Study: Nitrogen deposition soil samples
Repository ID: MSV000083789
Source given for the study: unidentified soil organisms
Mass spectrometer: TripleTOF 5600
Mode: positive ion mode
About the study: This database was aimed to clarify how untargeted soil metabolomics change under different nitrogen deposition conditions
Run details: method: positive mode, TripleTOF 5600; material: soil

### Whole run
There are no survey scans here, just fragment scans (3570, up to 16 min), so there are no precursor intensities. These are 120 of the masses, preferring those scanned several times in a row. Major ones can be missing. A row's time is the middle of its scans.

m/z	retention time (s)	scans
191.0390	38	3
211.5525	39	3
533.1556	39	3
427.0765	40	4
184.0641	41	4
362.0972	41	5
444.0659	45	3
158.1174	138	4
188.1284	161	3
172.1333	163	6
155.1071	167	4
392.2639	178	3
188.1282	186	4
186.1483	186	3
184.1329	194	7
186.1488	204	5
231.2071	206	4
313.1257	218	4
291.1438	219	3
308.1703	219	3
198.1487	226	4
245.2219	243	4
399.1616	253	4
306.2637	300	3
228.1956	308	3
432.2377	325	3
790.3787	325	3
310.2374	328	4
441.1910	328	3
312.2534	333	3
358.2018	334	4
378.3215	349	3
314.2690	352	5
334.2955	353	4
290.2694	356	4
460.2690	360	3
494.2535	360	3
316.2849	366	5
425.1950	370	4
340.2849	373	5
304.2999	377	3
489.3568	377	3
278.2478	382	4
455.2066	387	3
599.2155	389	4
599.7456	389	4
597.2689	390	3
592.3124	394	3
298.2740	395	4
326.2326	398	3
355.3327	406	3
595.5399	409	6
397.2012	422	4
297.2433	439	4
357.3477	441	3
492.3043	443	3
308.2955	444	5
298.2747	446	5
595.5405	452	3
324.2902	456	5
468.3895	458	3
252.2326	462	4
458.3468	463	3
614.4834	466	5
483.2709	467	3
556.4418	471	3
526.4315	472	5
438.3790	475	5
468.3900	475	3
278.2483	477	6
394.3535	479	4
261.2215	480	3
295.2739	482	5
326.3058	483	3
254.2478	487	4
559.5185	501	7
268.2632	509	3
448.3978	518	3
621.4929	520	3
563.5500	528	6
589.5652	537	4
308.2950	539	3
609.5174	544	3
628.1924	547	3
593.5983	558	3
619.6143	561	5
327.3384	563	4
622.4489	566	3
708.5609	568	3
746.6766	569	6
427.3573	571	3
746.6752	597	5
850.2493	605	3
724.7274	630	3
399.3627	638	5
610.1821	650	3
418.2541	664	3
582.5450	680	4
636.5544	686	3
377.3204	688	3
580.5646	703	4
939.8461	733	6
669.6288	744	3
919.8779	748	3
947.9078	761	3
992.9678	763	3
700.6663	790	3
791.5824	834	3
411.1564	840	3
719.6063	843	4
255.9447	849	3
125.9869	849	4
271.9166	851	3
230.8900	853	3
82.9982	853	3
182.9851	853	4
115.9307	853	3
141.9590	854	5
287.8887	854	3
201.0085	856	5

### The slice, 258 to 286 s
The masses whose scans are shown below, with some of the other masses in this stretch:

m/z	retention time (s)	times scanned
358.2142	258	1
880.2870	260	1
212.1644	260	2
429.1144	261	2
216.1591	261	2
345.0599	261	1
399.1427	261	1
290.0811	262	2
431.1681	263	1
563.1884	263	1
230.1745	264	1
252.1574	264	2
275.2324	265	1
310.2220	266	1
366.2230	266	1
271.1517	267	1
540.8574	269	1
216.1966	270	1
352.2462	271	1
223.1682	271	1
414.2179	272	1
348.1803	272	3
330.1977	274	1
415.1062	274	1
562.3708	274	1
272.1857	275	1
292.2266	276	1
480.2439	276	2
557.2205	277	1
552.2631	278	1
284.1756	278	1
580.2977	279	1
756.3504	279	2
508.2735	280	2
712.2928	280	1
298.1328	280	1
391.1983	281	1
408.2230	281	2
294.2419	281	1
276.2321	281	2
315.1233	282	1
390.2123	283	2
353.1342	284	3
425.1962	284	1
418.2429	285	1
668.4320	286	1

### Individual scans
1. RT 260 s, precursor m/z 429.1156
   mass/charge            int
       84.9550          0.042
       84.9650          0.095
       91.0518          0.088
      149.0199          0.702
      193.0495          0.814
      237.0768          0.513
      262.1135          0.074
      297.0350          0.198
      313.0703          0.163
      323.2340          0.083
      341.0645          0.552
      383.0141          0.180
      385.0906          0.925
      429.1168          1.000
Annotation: Tentatively O=C1OCCOCCOC(=O)c2ccc(cc2)C(=O)OCCOC(=O)c2ccc1cc2 or a related isomer (C22H20O9, [M+H]+). Estimated probability 0.51.
Annotated peaks:
- 193.0495 C10H9O4+
- 237.0768 C12H13O5+
- 313.0703 C17H13O6+
- 341.0645 C18H13O7+
- 385.0906 C20H17O8+
- 429.1168 precursor
Structure candidates for C22H20O9 [M+H]+, most likely first:
- O=C1OCCOCCOC(=O)c2ccc(cc2)C(=O)OCCOC(=O)c2ccc1cc2, p=0.41
- O=C1OCCOCCOC(=O)c2cccc(c2)C(=O)OCCOC(=O)c2cccc1c2, p=0.19
- O=C1OCCOCCOC(=O)c2ccccc2C(=O)OCCOC(=O)c2ccccc21, p=0.04
- none of these, p=0.36

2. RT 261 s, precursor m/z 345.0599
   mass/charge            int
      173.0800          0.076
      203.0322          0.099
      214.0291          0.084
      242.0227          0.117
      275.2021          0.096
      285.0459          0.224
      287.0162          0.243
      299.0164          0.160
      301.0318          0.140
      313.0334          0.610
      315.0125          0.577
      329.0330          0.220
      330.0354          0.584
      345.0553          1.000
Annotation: Precursor loses CH4O to 313.0334, C2H6O to 299.0164.

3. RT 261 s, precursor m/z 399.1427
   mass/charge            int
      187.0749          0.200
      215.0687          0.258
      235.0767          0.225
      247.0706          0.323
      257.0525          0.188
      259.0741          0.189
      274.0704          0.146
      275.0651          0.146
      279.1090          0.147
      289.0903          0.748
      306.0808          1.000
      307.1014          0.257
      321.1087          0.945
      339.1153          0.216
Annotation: Ion formula C22H23O7+; adduct and structure open. This scan alone may not settle the call. Some main peaks are unassigned, so the spectrum may be mixed.

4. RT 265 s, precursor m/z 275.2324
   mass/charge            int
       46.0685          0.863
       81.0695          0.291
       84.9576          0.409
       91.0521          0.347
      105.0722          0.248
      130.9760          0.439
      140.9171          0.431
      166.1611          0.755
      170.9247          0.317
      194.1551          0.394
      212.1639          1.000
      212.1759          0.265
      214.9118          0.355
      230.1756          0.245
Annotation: Precursor loses C2H7N to 230.1756.

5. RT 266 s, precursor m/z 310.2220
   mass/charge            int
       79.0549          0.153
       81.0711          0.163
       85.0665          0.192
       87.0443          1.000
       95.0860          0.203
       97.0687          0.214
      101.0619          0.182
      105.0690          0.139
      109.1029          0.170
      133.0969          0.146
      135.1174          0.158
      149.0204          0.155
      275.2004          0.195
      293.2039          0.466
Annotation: Low-mass fragments fit 135.1174 C10H15+, 95.0860 C7H11+, 87.0443 C4H7O2+, 81.0711 C6H9+, 79.0549 C6H7+.

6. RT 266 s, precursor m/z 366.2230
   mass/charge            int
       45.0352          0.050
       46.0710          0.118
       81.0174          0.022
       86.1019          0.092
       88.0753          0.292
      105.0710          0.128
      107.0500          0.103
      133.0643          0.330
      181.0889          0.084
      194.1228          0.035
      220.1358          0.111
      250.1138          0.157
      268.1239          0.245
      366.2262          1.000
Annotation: Low-mass fragments fit 105.0710 C8H9+, 88.0753 C4H10NO+.

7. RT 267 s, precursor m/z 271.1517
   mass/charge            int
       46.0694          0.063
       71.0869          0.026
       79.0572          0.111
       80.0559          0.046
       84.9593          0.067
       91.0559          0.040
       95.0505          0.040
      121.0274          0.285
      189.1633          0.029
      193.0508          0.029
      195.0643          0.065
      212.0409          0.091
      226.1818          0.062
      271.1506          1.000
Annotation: Low-mass fragments fit 71.0869 C5H11+.

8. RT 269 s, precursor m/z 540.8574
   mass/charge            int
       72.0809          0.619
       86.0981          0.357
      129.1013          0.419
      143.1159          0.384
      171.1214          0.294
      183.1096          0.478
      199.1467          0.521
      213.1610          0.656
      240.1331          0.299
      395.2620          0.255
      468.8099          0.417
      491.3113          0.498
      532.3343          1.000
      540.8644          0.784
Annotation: Low-mass fragments fit 72.0809 C4H10N+.

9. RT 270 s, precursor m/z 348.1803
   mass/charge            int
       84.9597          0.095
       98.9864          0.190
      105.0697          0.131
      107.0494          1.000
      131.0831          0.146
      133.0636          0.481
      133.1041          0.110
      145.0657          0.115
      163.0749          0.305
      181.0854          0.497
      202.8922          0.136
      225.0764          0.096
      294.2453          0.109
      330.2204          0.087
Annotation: [M+NH4]+ of C19H22O5; best candidate, uncertain: OCC(O)COc1ccc(Cc2ccc(OCC3CO3)cc2)cc1. Estimated probability 0.57.
Annotated peaks:
- 105.0697 C8H9+
- 107.0494 C7H7O+
- 133.0636 C9H9O+
- 145.0657 C10H9O+
- 163.0749 C10H11O2+
- 181.0854 C10H13O3+
- 225.0764 C11H13O5+
Structure candidates for C19H22O5 [M+NH4]+, most likely first:
- OCC(O)COc1ccc(Cc2ccc(OCC3CO3)cc2)cc1, p=0.57
- none of these, p=0.43

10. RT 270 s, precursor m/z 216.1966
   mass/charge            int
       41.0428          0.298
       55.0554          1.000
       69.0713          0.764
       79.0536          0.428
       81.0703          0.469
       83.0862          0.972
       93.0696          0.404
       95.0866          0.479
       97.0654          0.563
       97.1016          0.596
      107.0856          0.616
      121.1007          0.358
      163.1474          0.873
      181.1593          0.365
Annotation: Ion formula C12H26NO2+; adduct and structure open. Estimated probability 1.00.
Annotated peaks:
- 55.0554 C4H7+
- 69.0713 C5H9+
- 79.0536 C6H7+
- 81.0703 C6H9+
- 83.0862 C6H11+
- 93.0696 C7H9+
- 95.0866 C7H11+
- 97.0654 C6H9O+
- 97.1016 C7H13+
- 107.0856 C8H11+
- 121.1007 C9H13+
- 163.1474 C12H19+
- 181.1593 C12H21O+

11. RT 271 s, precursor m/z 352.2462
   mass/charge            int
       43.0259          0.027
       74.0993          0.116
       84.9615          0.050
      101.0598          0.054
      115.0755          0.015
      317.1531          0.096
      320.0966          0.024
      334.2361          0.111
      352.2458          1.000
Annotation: Ion formula probably C18H35NNaO4+. Another ion of the same compound would help confirm this.

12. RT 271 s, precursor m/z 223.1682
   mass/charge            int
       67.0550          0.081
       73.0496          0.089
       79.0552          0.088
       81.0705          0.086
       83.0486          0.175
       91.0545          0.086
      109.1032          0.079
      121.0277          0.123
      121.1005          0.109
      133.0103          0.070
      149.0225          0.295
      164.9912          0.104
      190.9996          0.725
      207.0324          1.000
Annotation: C14H23O2+; most likely C14H22O2 as [M+H]+. No structure assigned. Some main peaks are unassigned, so the spectrum may be mixed.

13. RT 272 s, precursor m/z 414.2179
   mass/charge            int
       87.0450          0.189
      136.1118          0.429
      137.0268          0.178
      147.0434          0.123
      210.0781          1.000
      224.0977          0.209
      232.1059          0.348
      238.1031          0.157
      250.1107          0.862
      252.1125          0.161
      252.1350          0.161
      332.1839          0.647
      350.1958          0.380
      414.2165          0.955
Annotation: Low-mass fragments fit 87.0450 C4H7O2+.

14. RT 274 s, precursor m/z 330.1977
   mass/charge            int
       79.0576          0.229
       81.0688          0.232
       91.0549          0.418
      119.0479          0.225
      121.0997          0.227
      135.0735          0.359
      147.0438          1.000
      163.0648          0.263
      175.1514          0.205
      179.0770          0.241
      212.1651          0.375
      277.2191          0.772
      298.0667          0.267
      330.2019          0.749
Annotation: Low-mass fragments fit 91.0549 C7H7+. Possible markers: 91.0549 (benzyl or tropylium).

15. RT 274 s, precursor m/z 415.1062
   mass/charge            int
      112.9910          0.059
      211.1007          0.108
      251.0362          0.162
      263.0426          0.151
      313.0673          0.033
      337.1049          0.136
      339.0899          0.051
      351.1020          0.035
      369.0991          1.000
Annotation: Precursor loses CH2O2 to 369.0991. Tentative formulas, best first: C21H20ClN2O5+, score 0.37; C19H19N4O5S+, score 0.24.

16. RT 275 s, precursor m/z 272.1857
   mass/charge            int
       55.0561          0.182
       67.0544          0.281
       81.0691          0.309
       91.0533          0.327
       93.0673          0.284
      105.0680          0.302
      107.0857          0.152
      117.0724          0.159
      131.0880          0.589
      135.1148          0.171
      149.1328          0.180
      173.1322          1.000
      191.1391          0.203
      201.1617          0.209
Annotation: Ion formula probably C14H26NO4+. This scan alone may not settle the call.

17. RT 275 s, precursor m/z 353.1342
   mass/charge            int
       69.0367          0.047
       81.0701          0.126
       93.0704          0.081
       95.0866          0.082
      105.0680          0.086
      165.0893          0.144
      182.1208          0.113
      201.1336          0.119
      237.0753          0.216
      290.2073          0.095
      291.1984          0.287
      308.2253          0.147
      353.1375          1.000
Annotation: Ion formula C19H22NaO5+; adduct and structure open. Another ion of the same compound would help confirm this.

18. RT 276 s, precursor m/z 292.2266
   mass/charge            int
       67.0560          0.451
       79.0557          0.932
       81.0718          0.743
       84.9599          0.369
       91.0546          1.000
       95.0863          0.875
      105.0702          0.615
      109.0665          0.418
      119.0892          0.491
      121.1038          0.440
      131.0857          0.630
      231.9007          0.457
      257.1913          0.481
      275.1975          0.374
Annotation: Ion formula C18H30NO2+; adduct and structure open. Estimated probability 0.99.
Annotated peaks:
- 79.0557 C6H7+
- 91.0546 C7H7+
- 95.0863 C7H11+
- 105.0702 C8H9+
- 131.0857 C10H11+
- 257.1913 C18H25O+

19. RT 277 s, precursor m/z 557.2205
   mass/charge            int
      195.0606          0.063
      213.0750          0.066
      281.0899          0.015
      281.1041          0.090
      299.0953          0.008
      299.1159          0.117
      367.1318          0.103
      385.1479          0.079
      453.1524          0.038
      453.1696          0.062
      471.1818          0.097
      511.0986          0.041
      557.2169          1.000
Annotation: Ion formula C24H38NaO13+; adduct and structure open. Estimated probability 1.00.
Annotated peaks:
- 281.1041 C14H17O6+
- 299.0953 C10H19O10+
- 453.1696 C20H30NaO10+
- 471.1818 C20H32NaO11+
- 557.2169 precursor

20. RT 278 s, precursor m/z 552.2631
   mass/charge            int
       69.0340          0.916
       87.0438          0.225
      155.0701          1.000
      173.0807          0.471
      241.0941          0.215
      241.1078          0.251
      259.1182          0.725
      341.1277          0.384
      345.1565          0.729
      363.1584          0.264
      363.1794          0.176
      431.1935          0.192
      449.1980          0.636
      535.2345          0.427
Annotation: Ion formula C24H42NO13+; adduct and structure open. Estimated probability 0.99.
Annotated peaks:
- 69.0340 C4H5O+
- 87.0438 C4H7O2+
- 155.0701 C8H11O3+
- 173.0807 C8H13O4+
- 241.1078 C12H17O5+
- 259.1182 C12H19O6+
- 345.1565 C16H25O8+
- 431.1935 C20H31O10+
- 449.1980 C20H33O11+
- 535.2345 C24H39O13+

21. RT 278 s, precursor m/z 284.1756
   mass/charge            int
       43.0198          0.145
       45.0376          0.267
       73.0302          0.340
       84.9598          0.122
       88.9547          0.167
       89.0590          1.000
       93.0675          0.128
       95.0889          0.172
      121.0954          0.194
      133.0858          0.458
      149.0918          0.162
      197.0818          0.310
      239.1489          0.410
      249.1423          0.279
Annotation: Unassigned.

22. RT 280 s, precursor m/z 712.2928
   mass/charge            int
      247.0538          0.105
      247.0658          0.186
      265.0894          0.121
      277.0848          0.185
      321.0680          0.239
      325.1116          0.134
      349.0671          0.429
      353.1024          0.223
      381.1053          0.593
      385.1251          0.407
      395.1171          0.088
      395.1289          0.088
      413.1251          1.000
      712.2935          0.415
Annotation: Tentative formulas, best first: C30H51NO16P+, score 0.10.

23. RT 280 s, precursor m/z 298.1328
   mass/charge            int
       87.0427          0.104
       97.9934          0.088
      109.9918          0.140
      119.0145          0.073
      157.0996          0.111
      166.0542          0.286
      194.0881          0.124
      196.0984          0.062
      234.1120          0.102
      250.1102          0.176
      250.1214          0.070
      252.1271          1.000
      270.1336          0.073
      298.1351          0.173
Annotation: Precursor loses CH2O2 to 252.1271. Low-mass fragments fit 87.0427 C4H7O2+.

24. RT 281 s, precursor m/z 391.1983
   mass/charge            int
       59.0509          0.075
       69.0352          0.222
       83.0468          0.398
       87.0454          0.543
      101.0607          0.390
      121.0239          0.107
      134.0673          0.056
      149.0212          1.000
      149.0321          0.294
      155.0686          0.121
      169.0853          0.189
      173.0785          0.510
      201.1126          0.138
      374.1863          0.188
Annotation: Ion formula probably C18H31O9+. Another ion of the same compound would help confirm this. Some main peaks are unassigned, so the spectrum may be mixed.

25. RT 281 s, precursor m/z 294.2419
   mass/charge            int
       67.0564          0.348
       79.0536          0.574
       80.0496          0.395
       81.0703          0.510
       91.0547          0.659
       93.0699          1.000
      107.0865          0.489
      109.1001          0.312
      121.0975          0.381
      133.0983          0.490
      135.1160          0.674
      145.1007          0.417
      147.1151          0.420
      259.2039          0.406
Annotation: Ion formula C18H32NO2+; adduct and structure open. Estimated probability 0.99.
Annotated peaks:
- 79.0536 C6H7+
- 80.0496 C5H6N+
- 81.0703 C6H9+
- 91.0547 C7H7+
- 93.0699 C7H9+
- 107.0865 C8H11+
- 109.1001 C8H13+
- 135.1160 C10H15+
- 145.1007 C11H13+
- 259.2039 C18H27O+

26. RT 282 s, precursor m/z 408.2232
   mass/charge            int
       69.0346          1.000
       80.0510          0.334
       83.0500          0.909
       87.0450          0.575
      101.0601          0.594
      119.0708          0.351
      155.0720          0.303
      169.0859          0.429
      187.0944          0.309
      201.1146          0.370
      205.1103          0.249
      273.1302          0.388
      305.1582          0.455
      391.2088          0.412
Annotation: Ion formula C18H34NO9+; adduct and structure open. Estimated probability 0.99.
Annotated peaks:
- 69.0346 C4H5O+
- 83.0500 C5H7O+
- 87.0450 C4H7O2+
- 101.0601 C5H9O2+
- 119.0708 C5H11O3+
- 169.0859 C9H13O3+
- 305.1582 C14H25O7+

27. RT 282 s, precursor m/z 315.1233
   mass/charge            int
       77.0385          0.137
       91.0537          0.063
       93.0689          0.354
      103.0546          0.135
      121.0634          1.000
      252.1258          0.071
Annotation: C18H19O5+; most likely C18H18O5 as [M+H]+. No structure assigned. Estimated probability 0.82.
Annotated peaks:
- 77.0385 C6H5+
- 91.0537 C7H7+
- 93.0689 C7H9+
- 103.0546 C8H7+
- 121.0634 C8H9O+
Structure candidates, most likely first:
- p-Hydroxyphenethyl trans-ferulate, COc1cc(C=CC(=O)OCCc2ccc(O)cc2)ccc1O as [M+H]+, p=0.22
- CC1OC=C(C=O)C(CC(=O)OCCc2ccc(O)cc2)C1C=O as [M+H-H2O]+, p=0.03
- none of these, p=0.75

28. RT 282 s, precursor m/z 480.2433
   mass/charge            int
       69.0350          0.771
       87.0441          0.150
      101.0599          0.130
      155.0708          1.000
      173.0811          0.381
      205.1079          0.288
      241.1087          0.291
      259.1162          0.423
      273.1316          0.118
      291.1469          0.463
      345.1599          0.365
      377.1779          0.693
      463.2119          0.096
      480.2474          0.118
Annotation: Ion formula C21H38NO11+; adduct and structure open. Estimated probability 0.99.
Annotated peaks:
- 69.0350 C4H5O+
- 87.0441 C4H7O2+
- 101.0599 C5H9O2+
- 155.0708 C8H11O3+
- 173.0811 C8H13O4+
- 205.1079 C9H17O5+
- 241.1087 C12H17O5+
- 259.1162 C12H19O6+
- 273.1316 C13H21O6+
- 377.1779 C17H29O9+
- 480.2474 precursor

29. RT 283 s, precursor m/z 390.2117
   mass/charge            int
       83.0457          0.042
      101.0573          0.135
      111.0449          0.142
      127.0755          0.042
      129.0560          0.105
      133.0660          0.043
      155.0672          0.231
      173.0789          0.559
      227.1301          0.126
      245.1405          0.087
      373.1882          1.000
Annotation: C18H32NO8+; most likely C18H28O8 as [M+NH4]+. No structure assigned. Estimated probability 0.99.
Annotated peaks:
- 111.0449 C6H7O2+
- 127.0755 C7H11O2+
- 129.0560 C6H9O3+
- 133.0660 C9H9O+
- 373.1882 C18H29O8+
Structure candidates for C18H28O8 [M+NH4]+, most likely first:
- O=C1CCCCC(=O)OCCOC(=O)CCCCC(=O)OCCCCO1 (in silico), p=0.11
- none of these, p=0.89

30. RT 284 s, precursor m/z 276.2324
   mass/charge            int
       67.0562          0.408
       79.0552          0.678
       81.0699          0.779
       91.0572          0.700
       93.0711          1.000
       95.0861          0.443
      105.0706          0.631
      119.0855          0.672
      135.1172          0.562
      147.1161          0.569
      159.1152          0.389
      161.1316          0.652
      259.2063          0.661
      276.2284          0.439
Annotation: Ion formula C18H30NO+; adduct and structure open. Estimated probability 0.97.
Annotated peaks:
- 79.0552 C6H7+
- 81.0699 C6H9+
- 93.0711 C7H9+
- 95.0861 C7H11+
- 105.0706 C8H9+
- 119.0855 C9H11+
- 135.1172 C10H15+
- 147.1161 C11H15+
- 161.1316 C12H17+
- 259.2063 C18H27O+

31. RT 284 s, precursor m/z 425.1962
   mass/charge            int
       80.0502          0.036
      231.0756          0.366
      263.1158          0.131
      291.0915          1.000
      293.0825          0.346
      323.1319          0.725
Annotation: Ion formula C25H29O6+; adduct and structure open. This scan alone may not settle the call. Some main peaks are unassigned, so the spectrum may be mixed.

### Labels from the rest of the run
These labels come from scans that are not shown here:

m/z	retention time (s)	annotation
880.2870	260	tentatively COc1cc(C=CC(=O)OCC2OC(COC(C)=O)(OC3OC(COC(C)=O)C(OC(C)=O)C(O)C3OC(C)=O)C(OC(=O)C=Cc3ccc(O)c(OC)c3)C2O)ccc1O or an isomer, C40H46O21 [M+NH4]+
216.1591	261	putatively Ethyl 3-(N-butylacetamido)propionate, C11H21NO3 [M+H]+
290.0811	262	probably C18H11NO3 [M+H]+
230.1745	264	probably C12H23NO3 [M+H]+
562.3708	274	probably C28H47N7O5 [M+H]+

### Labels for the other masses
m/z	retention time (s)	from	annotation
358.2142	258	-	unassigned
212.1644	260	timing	probably [M+H-H2O]+ of the molecule that gives 230.1745 (C12H23NO3)
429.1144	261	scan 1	tentatively O=C1OCCOCCOC(=O)c2ccc(cc2)C(=O)OCCOC(=O)c2ccc1cc2 or an isomer, C22H20O9 [M+H]+, usually a lab contaminant
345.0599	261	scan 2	unassigned
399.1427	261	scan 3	probably C22H23O7+ (the spectrum may be mixed)
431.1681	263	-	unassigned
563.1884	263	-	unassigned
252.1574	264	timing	probably [M+Na]+ of the molecule that gives 230.1745 (C12H23NO3)
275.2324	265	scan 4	unassigned
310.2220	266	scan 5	unassigned
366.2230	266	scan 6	unassigned
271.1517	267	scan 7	unassigned
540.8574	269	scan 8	unassigned
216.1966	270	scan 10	C12H26NO2+
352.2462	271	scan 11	tentatively C18H35NNaO4+
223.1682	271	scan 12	probably C14H22O2 [M+H]+ (the spectrum may be mixed)
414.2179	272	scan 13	unassigned
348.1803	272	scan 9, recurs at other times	tentatively OCC(O)COc1ccc(Cc2ccc(OCC3CO3)cc2)cc1, C19H22O5 [M+NH4]+ (perhaps background, or a peak's tail)
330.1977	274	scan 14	unassigned
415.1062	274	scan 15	unassigned
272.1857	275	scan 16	tentatively C14H26NO4+
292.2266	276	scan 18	C18H30NO2+
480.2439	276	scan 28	C21H38NO11+
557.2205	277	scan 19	C24H38NaO13+
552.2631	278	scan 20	C24H42NO13+
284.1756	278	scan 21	unassigned
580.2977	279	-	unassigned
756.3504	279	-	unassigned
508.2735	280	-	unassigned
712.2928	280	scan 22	unassigned
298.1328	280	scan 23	unassigned
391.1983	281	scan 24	tentatively C18H31O9+ (the spectrum may be mixed)
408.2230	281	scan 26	C18H34NO9+
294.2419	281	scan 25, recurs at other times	C18H32NO2+ (perhaps background, or a peak's tail)
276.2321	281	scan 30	C18H30NO+
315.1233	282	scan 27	probably C18H18O5 [M+H]+
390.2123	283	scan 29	probably C18H28O8 [M+NH4]+
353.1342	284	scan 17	probably C19H22NaO5+
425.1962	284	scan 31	probably C25H29O6+ (the spectrum may be mixed)
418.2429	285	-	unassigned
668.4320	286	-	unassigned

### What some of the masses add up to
- At 264 s, 3 masses probably come from one molecule, C12H23NO3: 230.1745 [M+H]+, 252.1574 [M+Na]+ and 212.1644 [M+H-H2O]+.